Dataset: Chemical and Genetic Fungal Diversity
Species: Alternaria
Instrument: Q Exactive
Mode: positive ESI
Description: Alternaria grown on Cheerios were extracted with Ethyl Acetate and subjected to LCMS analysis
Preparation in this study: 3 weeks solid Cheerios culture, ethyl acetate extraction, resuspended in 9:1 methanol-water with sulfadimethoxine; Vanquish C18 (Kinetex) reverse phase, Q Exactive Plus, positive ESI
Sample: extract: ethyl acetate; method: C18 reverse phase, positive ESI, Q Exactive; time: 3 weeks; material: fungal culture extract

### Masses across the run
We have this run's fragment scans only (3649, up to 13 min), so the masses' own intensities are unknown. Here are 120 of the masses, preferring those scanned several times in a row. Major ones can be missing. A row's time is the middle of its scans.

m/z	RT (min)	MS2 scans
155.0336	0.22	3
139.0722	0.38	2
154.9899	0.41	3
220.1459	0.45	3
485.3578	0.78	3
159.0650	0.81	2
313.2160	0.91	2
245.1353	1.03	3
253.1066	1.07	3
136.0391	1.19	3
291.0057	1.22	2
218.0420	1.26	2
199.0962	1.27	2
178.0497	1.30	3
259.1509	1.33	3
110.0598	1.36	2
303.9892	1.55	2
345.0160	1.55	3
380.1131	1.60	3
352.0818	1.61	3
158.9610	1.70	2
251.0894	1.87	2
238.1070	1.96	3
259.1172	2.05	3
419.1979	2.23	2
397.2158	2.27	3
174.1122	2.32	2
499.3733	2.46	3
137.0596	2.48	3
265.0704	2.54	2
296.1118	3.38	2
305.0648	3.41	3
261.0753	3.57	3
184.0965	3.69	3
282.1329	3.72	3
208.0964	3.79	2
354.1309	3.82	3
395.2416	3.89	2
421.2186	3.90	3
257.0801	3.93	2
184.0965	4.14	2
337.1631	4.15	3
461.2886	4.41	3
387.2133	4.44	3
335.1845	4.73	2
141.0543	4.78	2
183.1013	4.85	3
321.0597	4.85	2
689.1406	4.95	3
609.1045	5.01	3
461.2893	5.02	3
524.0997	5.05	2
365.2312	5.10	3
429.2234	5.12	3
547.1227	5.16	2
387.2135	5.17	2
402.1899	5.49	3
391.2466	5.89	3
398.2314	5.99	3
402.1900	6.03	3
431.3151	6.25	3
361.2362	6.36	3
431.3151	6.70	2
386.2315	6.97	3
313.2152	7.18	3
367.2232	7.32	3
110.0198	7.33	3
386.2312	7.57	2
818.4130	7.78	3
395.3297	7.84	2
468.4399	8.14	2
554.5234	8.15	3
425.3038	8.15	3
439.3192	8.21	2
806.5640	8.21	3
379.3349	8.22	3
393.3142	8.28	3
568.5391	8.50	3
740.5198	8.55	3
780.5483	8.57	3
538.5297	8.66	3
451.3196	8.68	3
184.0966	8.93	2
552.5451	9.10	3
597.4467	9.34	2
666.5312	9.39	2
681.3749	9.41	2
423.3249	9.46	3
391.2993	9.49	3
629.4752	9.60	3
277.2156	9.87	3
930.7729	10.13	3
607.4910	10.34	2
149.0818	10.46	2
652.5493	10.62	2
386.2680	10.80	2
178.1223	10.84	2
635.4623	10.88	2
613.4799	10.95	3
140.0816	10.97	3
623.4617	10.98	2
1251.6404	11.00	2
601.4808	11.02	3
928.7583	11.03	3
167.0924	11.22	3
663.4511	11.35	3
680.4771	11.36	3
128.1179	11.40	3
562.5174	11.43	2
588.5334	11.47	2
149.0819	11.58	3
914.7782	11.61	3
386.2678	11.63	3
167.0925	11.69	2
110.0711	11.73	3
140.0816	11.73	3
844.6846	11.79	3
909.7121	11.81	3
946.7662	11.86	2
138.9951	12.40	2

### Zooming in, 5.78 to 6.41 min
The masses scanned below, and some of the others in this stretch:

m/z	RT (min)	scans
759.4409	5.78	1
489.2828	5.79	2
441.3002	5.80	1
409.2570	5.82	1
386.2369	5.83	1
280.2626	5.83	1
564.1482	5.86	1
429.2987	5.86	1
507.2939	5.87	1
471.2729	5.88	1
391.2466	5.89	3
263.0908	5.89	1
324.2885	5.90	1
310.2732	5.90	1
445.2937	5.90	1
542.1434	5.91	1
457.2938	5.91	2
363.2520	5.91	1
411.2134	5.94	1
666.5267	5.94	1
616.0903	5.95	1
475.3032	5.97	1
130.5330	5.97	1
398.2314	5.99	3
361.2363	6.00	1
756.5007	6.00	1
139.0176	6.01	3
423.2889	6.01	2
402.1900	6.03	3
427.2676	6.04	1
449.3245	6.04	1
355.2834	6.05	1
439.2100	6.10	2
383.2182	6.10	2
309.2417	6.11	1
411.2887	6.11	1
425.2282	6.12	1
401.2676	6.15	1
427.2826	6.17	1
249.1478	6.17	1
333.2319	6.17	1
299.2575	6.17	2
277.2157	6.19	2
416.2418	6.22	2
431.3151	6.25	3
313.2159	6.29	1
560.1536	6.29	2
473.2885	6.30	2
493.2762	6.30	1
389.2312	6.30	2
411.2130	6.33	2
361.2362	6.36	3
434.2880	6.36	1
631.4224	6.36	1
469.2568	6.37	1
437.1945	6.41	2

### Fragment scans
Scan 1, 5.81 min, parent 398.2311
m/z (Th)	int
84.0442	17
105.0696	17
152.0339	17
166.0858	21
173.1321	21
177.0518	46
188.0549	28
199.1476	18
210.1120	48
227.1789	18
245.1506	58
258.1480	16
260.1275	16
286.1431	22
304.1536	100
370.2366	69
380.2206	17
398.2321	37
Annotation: Likely formula C24H31NO4 ([M+H]+, ion C24H32NO4+). (p = 0.93).
Ranked candidates for C24H31NO4 [M+H]+:
- Altercrasin E, CC=CC1C=C2C=CC3CC(C)CCC3C2(C)C(=O)C12C(=O)NC(C(C)O)C2=O 10%
- CC=CC=CC1C=CC2CC(C)C=CC2C1(C)C(O)=C1C(=O)NC(C(C)O)C1=O (in silico) 10%
- not listed 80%
Annotated peaks:
- 398.2321 C24H32NO4+ (precursor)
- 380.2206 C24H30NO3+ (H2O lost)
- 370.2366 C23H32NO3+ (CO lost)
- 304.1536 C17H22NO4+ (C7H10 lost)
- 286.1431 C17H20NO3+
- 260.1275 C15H18NO3+
- 258.1480 C16H20NO2+
- 227.1789 C17H23+
- 210.1120 C11H16NO3+
- 199.1476 C15H19+
- 173.1321 C13H17+
- 166.0858 C9H12NO2+
- 152.0339 C7H6NO3+
- 105.0696 C8H9+
- 84.0442 C4H6NO+

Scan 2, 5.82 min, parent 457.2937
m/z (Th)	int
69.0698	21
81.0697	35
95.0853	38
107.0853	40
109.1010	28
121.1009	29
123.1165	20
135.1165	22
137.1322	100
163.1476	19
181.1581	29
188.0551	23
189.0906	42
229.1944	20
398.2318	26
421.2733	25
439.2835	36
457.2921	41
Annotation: The ion is C28H41O5+. (p = 1.00).
Annotated peaks:
- 457.2921 C28H41O5+ (precursor)
- 439.2835 C28H39O4+ (H2O lost)
- 421.2733 C28H37O3+ (2 H2O lost)
- 229.1944 C17H25+
- 189.0906 C12H13O2+
- 181.1581 C12H21O+
- 163.1476 C12H19+
- 137.1322 C10H17+
- 135.1165 C10H15+
- 123.1165 C9H15+
- 109.1010 C8H13+
- 107.0853 C8H11+
- 95.0853 C7H11+
- 81.0697 C6H9+
- 69.0698 C5H9+

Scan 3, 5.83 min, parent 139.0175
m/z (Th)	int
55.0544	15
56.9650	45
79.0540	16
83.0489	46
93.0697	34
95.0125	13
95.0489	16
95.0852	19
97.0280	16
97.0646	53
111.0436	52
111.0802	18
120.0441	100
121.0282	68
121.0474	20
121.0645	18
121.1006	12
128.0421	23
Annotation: Probably not a sample metabolite as such: calcium adduct ion, CaC4H7N2O+. A better scan would help confirm this. (p = 0.77)

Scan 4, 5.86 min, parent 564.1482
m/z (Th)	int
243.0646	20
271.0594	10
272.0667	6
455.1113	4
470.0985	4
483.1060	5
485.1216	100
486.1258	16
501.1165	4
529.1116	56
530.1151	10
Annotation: Likely formula C29H22O11 ([M+NH4]+, ion C29H26NO11+). (p = 0.97).
Annotated peaks:
- 529.1116 C29H21O10+ (H2O + NH3 lost)
- 485.1216 C28H21O8+ (CH5NO3 lost)
- 483.1060 C28H19O8+
- 271.0594 C15H11O5+
- 243.0646 C14H11O4+

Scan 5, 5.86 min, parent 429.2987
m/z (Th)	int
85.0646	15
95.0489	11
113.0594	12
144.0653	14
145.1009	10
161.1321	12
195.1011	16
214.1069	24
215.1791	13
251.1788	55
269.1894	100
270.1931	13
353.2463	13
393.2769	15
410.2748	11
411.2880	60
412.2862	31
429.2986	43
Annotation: The ion is C27H41O4+. (p = 1.00). Likely class: Steroids and steroid derivatives.
Annotated peaks:
- 429.2986 C27H41O4+ (precursor)
- 411.2880 C27H39O3+ (H2O lost)
- 393.2769 C27H37O2+ (2 H2O lost)
- 353.2463 C24H33O2+ (C3H8O2 lost)
- 269.1894 C19H25O+
- 251.1788 C19H23+
- 215.1791 C16H23+
- 195.1011 C11H15O3+
- 161.1321 C12H17+
- 145.1009 C11H13+
- 113.0594 C6H9O2+
- 95.0489 C6H7O+
- 85.0646 C5H9O+

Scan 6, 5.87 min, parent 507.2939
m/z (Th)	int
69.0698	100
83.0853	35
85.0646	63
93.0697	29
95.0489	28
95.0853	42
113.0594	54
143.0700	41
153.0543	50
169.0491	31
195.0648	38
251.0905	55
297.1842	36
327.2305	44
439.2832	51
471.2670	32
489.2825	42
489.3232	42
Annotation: Ion formula probably C28H43O8+. (p = 0.88).
Annotated peaks:
- 489.2825 C28H41O7+ (H2O lost)
- 327.2305 C22H31O2+
- 297.1842 C20H25O2+
- 251.0905 C13H15O5+
- 195.0648 C10H11O4+
- 169.0491 C8H9O4+
- 153.0543 C8H9O3+
- 143.0700 C7H11O3+
- 113.0594 C6H9O2+
- 95.0853 C7H11+
- 95.0489 C6H7O+
- 93.0697 C7H9+
- 85.0646 C5H9O+
- 83.0853 C6H11+
- 69.0698 C5H9+

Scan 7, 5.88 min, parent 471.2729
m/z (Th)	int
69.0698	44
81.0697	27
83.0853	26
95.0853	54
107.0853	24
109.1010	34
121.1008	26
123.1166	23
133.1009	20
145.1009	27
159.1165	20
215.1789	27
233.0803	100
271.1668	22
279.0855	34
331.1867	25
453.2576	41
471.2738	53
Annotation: The ion is C28H39O6+. (p = 0.97).
Annotated peaks:
- 471.2738 C28H39O6+ (precursor)
- 279.0855 C14H15O6+
- 233.0803 C13H13O4+
- 215.1789 C16H23+
- 159.1165 C12H15+
- 145.1009 C11H13+
- 133.1009 C10H13+
- 123.1166 C9H15+
- 109.1010 C8H13+
- 107.0853 C8H11+
- 95.0853 C7H11+
- 83.0853 C6H11+
- 81.0697 C6H9+
- 69.0698 C5H9+

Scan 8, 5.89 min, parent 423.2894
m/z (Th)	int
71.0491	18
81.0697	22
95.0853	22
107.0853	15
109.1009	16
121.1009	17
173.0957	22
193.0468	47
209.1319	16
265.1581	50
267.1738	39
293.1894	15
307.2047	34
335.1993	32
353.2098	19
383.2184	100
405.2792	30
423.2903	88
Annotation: Ion formula probably C28H39O3+. A better scan would help confirm this. (p = 0.84).
Annotated peaks:
- 423.2903 C28H39O3+ (precursor)
- 405.2792 C28H37O2+ (H2O lost)
- 353.2098 C23H29O3+ (C5H10 lost)
- 335.1993 C23H27O2+ (C5H12O lost)
- 307.2047 C22H27O+
- 293.1894 C21H25O+
- 267.1738 C19H23O+
- 265.1581 C19H21O+
- 209.1319 C16H17+
- 173.0957 C12H13O+
- 109.1009 C8H13+
- 107.0853 C8H11+
- 95.0853 C7H11+
- 81.0697 C6H9+
- 71.0491 C4H7O+

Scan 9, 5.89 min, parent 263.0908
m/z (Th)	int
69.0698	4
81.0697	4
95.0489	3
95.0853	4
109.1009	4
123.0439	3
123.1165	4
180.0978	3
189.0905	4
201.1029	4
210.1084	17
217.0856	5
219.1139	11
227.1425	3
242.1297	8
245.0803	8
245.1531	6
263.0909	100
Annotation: Ion formula probably C14H15O5+.

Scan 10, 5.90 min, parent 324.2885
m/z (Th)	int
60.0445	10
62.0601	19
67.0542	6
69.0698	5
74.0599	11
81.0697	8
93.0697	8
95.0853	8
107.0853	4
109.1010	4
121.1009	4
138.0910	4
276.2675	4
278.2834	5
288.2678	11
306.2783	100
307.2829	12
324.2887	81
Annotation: The ion is C20H38NO2+. (p = 1.00).
Annotated peaks:
- 324.2887 C20H38NO2+ (precursor)
- 306.2783 C20H36NO+ (H2O lost)
- 288.2678 C20H34N+ (2 H2O lost)
- 278.2834 C19H36N+ (CH2O2 lost)
- 276.2675 C19H34N+ (CH4O2 lost)
- 109.1010 C8H13+
- 107.0853 C8H11+
- 95.0853 C7H11+
- 93.0697 C7H9+
- 81.0697 C6H9+
- 74.0599 C3H8NO+
- 69.0698 C5H9+
- 67.0542 C5H7+
- 62.0601 C2H8NO+
- 60.0445 C2H6NO+

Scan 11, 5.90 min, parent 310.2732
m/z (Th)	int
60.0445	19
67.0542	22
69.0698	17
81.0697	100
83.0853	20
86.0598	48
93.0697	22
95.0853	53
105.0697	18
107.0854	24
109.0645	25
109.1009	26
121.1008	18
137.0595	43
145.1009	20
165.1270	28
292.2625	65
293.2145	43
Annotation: The ion is C19H36NO2+. (p = 1.00).
Annotated peaks:
- 292.2625 C19H34NO+ (H2O lost)
- 165.1270 C11H17O+
- 145.1009 C11H13+
- 137.0595 C8H9O2+
- 109.1009 C8H13+
- 109.0645 C7H9O+
- 107.0854 C8H11+
- 105.0697 C8H9+
- 95.0853 C7H11+
- 93.0697 C7H9+
- 86.0598 C4H8NO+
- 83.0853 C6H11+
- 81.0697 C6H9+
- 69.0698 C5H9+
- 67.0542 C5H7+
- 60.0445 C2H6NO+

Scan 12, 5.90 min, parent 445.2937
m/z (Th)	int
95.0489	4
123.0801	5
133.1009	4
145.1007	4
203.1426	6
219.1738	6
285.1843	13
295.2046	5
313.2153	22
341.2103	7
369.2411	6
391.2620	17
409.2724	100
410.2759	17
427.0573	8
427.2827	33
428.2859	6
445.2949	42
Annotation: The ion is C27H41O5+. (p = 1.00).
Annotated peaks:
- 445.2949 C27H41O5+ (precursor)
- 427.2827 C27H39O4+ (H2O lost)
- 409.2724 C27H37O3+ (2 H2O lost)
- 391.2620 C27H35O2+ (3 H2O lost)
- 369.2411 C24H33O3+ (C3H8O2 lost)
- 341.2103 C22H29O3+
- 313.2153 C21H29O2+
- 295.2046 C21H27O+
- 285.1843 C19H25O2+
- 219.1738 C15H23O+
- 203.1426 C14H19O+
- 133.1009 C10H13+
- 123.0801 C8H11O+

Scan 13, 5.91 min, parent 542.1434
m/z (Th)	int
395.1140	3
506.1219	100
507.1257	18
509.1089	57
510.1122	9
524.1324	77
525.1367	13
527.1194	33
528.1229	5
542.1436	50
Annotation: Likely formula C30H23NO9 ([M+H]+, ion C30H24NO9+). (p = 0.94).
Ranked candidates for C30H23NO9 [M+H]+:
- CC=CC=Cc1cc2cc3c(c(O)c2c(=O)[nH]1)C1(CC3)C(=O)c2c(O)c3c(c(O)c2C1O)C(=O)C=C(OC)C3=O 22%
- COC1=C(C(=O)O)C(C)C2(O)C3Nc4c(cc(O)c5c4C(=O)c4c(O)ccc(O)c4C5=O)C2C1c1ccccc13 6%
- not listed 72%
Annotated peaks:
- 542.1436 C30H24NO9+ (precursor)
- 527.1194 C29H21NO9+•
- 524.1324 C30H22NO8+ (H2O lost)
- 509.1089 C29H19NO8+•
- 506.1219 C30H20NO7+ (2 H2O lost)

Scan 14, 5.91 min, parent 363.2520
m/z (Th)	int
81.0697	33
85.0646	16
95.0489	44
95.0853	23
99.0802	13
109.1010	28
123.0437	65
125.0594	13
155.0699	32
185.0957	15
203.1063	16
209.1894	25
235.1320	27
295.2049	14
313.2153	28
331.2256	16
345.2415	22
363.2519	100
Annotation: The ion is C22H35O4+. (p = 1.00). Likely class: Prenol lipids.
Annotated peaks:
- 363.2519 C22H35O4+ (precursor)
- 345.2415 C22H33O3+ (H2O lost)
- 331.2256 C21H31O3+ (CH4O lost)
- 313.2153 C21H29O2+
- 295.2049 C21H27O+
- 235.1320 C14H19O3+
- 209.1894 C14H25O+
- 203.1063 C13H15O2+
- 185.0957 C13H13O+
- 155.0699 C8H11O3+
- 125.0594 C7H9O2+
- 123.0437 C7H7O2+
- 109.1010 C8H13+
- 99.0802 C6H11O+
- 95.0853 C7H11+
- 95.0489 C6H7O+
- 85.0646 C5H9O+
- 81.0697 C6H9+

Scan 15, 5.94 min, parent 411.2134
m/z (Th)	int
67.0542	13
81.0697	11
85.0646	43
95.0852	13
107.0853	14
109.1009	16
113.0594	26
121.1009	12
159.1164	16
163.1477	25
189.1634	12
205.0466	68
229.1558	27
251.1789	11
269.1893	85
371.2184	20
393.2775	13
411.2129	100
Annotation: Likely formula C23H32O5 ([M+Na]+, ion C23H32NaO5+). (p = 0.87).
Annotated peaks:
- 411.2129 C23H32NaO5+ (precursor)
- 269.1893 C19H25O+
- 251.1789 C19H23+
- 229.1558 C14H22NaO+
- 205.0466 C9H10NaO4+
- 189.1634 C14H21+
- 163.1477 C12H19+
- 159.1164 C12H15+
- 113.0594 C6H9O2+
- 109.1009 C8H13+
- 107.0853 C8H11+
- 95.0852 C7H11+
- 85.0646 C5H9O+
- 81.0697 C6H9+
- 67.0542 C5H7+

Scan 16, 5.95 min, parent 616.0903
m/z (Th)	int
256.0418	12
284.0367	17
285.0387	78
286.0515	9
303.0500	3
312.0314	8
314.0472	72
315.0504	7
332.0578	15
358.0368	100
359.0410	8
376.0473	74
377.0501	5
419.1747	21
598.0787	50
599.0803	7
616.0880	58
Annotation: Precursor ion composition C25H21F3NO14+; no structure assigned.
Annotated peaks:
- 616.0880 C25H21F3NO14+ (precursor)
- 598.0787 C25H19F3NO13+ (H2O lost)
- 286.0515 C12H10F2NO5+
- 285.0387 C15H9O6+

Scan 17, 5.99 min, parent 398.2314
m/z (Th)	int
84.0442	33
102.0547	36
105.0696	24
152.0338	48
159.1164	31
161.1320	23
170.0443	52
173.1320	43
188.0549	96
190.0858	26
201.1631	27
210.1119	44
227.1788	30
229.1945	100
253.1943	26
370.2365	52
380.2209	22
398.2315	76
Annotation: Likely formula C24H31NO4 ([M+H]+, ion C24H32NO4+). (p = 0.89). Likely class: Pyrrolines.
Ranked candidates for C24H31NO4 [M+H]+:
- Altercrasin E, CC=CC1C=C2C=CC3CC(C)CCC3C2(C)C(=O)C12C(=O)NC(C(C)O)C2=O 15%
- CC=CC=CC1C=CC2CC(C)C=CC2C1(C)C(O)=C1C(=O)NC(C(C)O)C1=O (in silico) 10%
- not listed 75%
Annotated peaks:
- 398.2315 C24H32NO4+ (precursor)
- 380.2209 C24H30NO3+ (H2O lost)
- 370.2365 C23H32NO3+ (CO lost)
- 253.1943 C19H25+
- 229.1945 C17H25+
- 227.1788 C17H23+
- 210.1119 C11H16NO3+
- 201.1631 C15H21+
- 190.0858 C11H12NO2+
- 173.1320 C13H17+
- 170.0443 C7H8NO4+
- 161.1320 C12H17+
- 159.1164 C12H15+
- 152.0338 C7H6NO3+
- 105.0696 C8H9+
- 102.0547 C4H8NO2+
- 84.0442 C4H6NO+

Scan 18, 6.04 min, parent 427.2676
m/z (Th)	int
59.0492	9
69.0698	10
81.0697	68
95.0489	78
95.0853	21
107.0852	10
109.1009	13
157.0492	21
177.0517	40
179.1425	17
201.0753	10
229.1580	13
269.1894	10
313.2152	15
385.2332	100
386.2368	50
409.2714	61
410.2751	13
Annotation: Small ions: 157.0492 C7H9O4+, 109.1009 C8H13+, 107.0852 C8H11+, 95.0853 C7H11+, 95.0489 C6H7O+, 81.0697 C6H9+, 69.0698 C5H9+, 59.0492 C3H7O+.

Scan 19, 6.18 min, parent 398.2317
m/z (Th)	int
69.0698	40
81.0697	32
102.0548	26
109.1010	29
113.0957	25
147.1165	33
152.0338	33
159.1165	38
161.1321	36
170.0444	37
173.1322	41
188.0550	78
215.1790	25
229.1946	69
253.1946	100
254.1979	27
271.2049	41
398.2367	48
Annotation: Likely formula C24H31NO4 ([M+H]+, ion C24H32NO4+). A better scan would help confirm this. (p = 0.74).
Ranked candidates for C24H31NO4 [M+H]+:
- CC=CC=CC1C=CC2CC(C)C=CC2C1(C)C(O)=C1C(=O)NC(C(C)O)C1=O (in silico) 7%
- Altercrasin E, CC=CC1C=C2C=CC3CC(C)CCC3C2(C)C(=O)C12C(=O)NC(C(C)O)C2=O 5%
- not listed 88%
Annotated peaks:
- 271.2049 C19H27O+
- 253.1946 C19H25+
- 229.1946 C17H25+
- 215.1790 C16H23+
- 173.1322 C13H17+
- 170.0444 C7H8NO4+
- 161.1321 C12H17+
- 159.1165 C12H15+
- 152.0338 C7H6NO3+
- 147.1165 C11H15+
- 113.0957 C7H13O+
- 109.1010 C8H13+
- 102.0548 C4H8NO2+
- 81.0697 C6H9+
- 69.0698 C5H9+

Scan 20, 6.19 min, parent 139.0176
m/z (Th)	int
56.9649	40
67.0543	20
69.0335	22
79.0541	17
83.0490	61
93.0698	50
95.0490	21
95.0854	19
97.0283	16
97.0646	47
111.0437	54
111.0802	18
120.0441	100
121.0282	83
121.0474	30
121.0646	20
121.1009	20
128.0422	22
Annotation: Probably not a sample metabolite as such: calcium adduct ion, CaC4H7N2O+. A better scan would help confirm this. (p = 0.77)

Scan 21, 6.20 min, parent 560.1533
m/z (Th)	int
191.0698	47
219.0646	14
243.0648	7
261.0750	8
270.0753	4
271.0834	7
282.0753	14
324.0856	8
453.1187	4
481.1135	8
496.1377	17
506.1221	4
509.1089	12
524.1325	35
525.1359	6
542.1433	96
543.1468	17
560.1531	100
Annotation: [M+H]+ of C30H25NO10; a weak lead is COc1cc(O)c2c(c1)C1=CC3=Nc4cc(C)c(-c5cc(OC)cc(O)c5C(=O)O)cc4OC3(O)CC1(C)OC2=O or something close to it. (p = 0.52). Likely class: Benzoxazines.
Ranked candidates for C30H25NO10 [M+H]+:
- COc1cc(O)c2c(c1)C1=CC3=Nc4cc(C)c(-c5cc(OC)cc(O)c5C(=O)O)cc4OC3(O)CC1(C)OC2=O 41%
- not listed 59%
Annotated peaks:
- 560.1531 C30H26NO10+ (precursor)
- 542.1433 C30H24NO9+ (H2O lost)
- 524.1325 C30H22NO8+ (2 H2O lost)
- 509.1089 C29H19NO8+•
- 506.1221 C30H20NO7+ (3 H2O lost)
- 496.1377 C29H22NO7+ (CH2O2 + H2O lost)
- 481.1135 C25H21O10+ (C5H5N lost)
- 453.1187 C24H21O9+
- 324.0856 C18H14NO5+
- 282.0753 C16H12NO4+
- 270.0753 C15H12NO4+
- 261.0750 C14H13O5+
- 243.0648 C14H11O4+
- 219.0646 C12H11O4+
- 191.0698 C11H11O3+

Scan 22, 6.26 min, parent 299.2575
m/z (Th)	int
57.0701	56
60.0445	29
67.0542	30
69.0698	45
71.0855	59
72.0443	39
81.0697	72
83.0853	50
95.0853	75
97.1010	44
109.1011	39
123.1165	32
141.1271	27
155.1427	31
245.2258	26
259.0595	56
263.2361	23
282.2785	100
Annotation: Likely formula C18H34O3 ([M+H]+, ion C18H35O3+). (p = 0.81). Likely class: Fatty Acyls.
Ranked candidates for C18H34O3 [M+H]+:
- 9-Oxooctadecanoic acid, CCCCCCCCCC(=O)CCCCCCCC(=O)O 46%
- 10-Oxooctadecanoic acid, CCCCCCCCC(=O)CCCCCCCCC(=O)O 5%
- FA 18:1+1O, CCCCCCCCC1OC1CCCCCCCC(=O)O 4%
- not listed 45%
Annotated peaks:
- 263.2361 C18H31O+ (2 H2O lost)
- 245.2258 C18H29+ (3 H2O lost)
- 155.1427 C10H19O+
- 141.1271 C9H17O+
- 123.1165 C9H15+
- 109.1011 C8H13+
- 97.1010 C7H13+
- 95.0853 C7H11+
- 83.0853 C6H11+
- 81.0697 C6H9+
- 71.0855 C5H11+
- 69.0698 C5H9+
- 67.0542 C5H7+
- 57.0701 C4H9+

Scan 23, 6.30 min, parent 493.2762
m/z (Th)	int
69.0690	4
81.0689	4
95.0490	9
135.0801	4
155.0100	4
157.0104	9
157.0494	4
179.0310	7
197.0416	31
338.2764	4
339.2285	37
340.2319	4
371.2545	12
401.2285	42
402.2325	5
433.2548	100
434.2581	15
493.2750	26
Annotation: Likely formula C25H42O8 ([M+Na]+, ion C25H42NaO8+). (p = 0.97).
Annotated peaks:
- 493.2750 C25H42NaO8+ (precursor)
- 433.2548 C23H38NaO6+ (C2H4O2 lost)
- 401.2285 C22H34NaO5+ (C3H8O3 lost)
- 371.2545 C22H36NaO3+
- 339.2285 C21H32NaO2+
- 197.0416 C7H10NaO5+
- 179.0310 C7H8NaO4+
- 157.0104 C4H6NaO5+
- 95.0490 C6H7O+

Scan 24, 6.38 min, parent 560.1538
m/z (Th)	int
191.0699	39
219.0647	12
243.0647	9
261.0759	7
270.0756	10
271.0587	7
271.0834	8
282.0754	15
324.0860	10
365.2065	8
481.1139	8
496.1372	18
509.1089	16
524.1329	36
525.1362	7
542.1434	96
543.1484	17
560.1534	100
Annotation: [M+H]+ of C30H25NO10; a weak lead is COc1cc(O)c2c(c1)C1=CC3=Nc4cc(C)c(-c5cc(OC)cc(O)c5C(=O)O)cc4OC3(O)CC1(C)OC2=O or something close to it. (p = 0.52). Likely class: Benzoxazines.
Ranked candidates for C30H25NO10 [M+H]+:
- COc1cc(O)c2c(c1)C1=CC3=Nc4cc(C)c(-c5cc(OC)cc(O)c5C(=O)O)cc4OC3(O)CC1(C)OC2=O 41%
- not listed 59%
Annotated peaks:
- 560.1534 C30H26NO10+ (precursor)
- 542.1434 C30H24NO9+ (H2O lost)
- 524.1329 C30H22NO8+ (2 H2O lost)
- 509.1089 C29H19NO8+•
- 496.1372 C29H22NO7+ (CH2O2 + H2O lost)
- 324.0860 C18H14NO5+
- 282.0754 C16H12NO4+
- 271.0587 C15H11O5+
- 270.0756 C15H12NO4+
- 261.0759 C14H13O5+
- 243.0647 C14H11O4+
- 219.0647 C12H11O4+
- 191.0699 C11H11O3+

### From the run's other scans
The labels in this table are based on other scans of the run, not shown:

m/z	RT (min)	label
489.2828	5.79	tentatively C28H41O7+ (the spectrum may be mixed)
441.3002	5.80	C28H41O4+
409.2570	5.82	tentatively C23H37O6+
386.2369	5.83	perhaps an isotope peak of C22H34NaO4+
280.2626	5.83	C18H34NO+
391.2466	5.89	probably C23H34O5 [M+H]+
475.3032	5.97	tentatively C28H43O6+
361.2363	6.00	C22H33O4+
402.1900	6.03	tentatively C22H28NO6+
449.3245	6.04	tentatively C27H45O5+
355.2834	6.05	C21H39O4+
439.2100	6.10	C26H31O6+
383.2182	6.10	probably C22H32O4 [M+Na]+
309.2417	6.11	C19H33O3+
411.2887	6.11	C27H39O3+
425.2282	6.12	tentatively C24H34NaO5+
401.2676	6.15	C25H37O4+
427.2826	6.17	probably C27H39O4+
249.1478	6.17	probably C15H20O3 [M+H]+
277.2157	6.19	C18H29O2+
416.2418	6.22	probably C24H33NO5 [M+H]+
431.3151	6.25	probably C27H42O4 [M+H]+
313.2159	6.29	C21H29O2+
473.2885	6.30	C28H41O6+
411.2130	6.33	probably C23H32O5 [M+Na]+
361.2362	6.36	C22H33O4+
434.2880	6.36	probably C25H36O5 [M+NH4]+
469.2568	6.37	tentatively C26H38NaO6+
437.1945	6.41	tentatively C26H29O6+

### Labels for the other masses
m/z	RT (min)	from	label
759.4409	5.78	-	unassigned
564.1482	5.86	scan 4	probably C29H22O11 [M+NH4]+
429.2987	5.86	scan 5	C27H41O4+
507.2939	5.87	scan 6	tentatively C28H43O8+
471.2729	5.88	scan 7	C28H39O6+
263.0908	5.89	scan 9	tentatively C14H15O5+
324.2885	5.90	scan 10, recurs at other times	C20H38NO2+ (perhaps background, or a peak's tail)
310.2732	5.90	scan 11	C19H36NO2+
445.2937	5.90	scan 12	C27H41O5+
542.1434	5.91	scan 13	probably C30H23NO9 [M+H]+
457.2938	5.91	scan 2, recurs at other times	C28H41O5+ (perhaps background, or a peak's tail)
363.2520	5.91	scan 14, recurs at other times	C22H35O4+ (perhaps background, or a peak's tail)
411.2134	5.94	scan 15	probably C23H32O5 [M+Na]+
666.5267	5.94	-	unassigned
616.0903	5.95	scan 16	C25H21F3NO14+
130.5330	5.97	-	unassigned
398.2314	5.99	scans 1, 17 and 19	probably C24H31NO4 [M+H]+
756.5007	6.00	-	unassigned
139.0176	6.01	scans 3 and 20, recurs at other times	probably a calcium adduct ion (perhaps background, or a peak's tail)
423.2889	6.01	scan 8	tentatively C28H39O3+
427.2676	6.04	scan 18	unassigned
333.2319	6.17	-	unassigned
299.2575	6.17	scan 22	probably C18H34O3 [M+H]+
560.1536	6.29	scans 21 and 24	tentatively COc1cc(O)c2c(c1)C1=CC3=Nc4cc(C)c(-c5cc(OC)cc(O)c5C(=O)O)cc4OC3(O)CC1(C)OC2=O or an isomer, C30H25NO10 [M+H]+
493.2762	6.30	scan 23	probably C25H42O8 [M+Na]+
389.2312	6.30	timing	probably [M+H]+ of the molecule that gives 411.2130 (C23H32O5)
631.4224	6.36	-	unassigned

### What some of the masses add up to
- At 6.33 min, 2 masses probably come from one molecule, C23H32O5: 411.2130 [M+Na]+ and 389.2312 [M+H]+.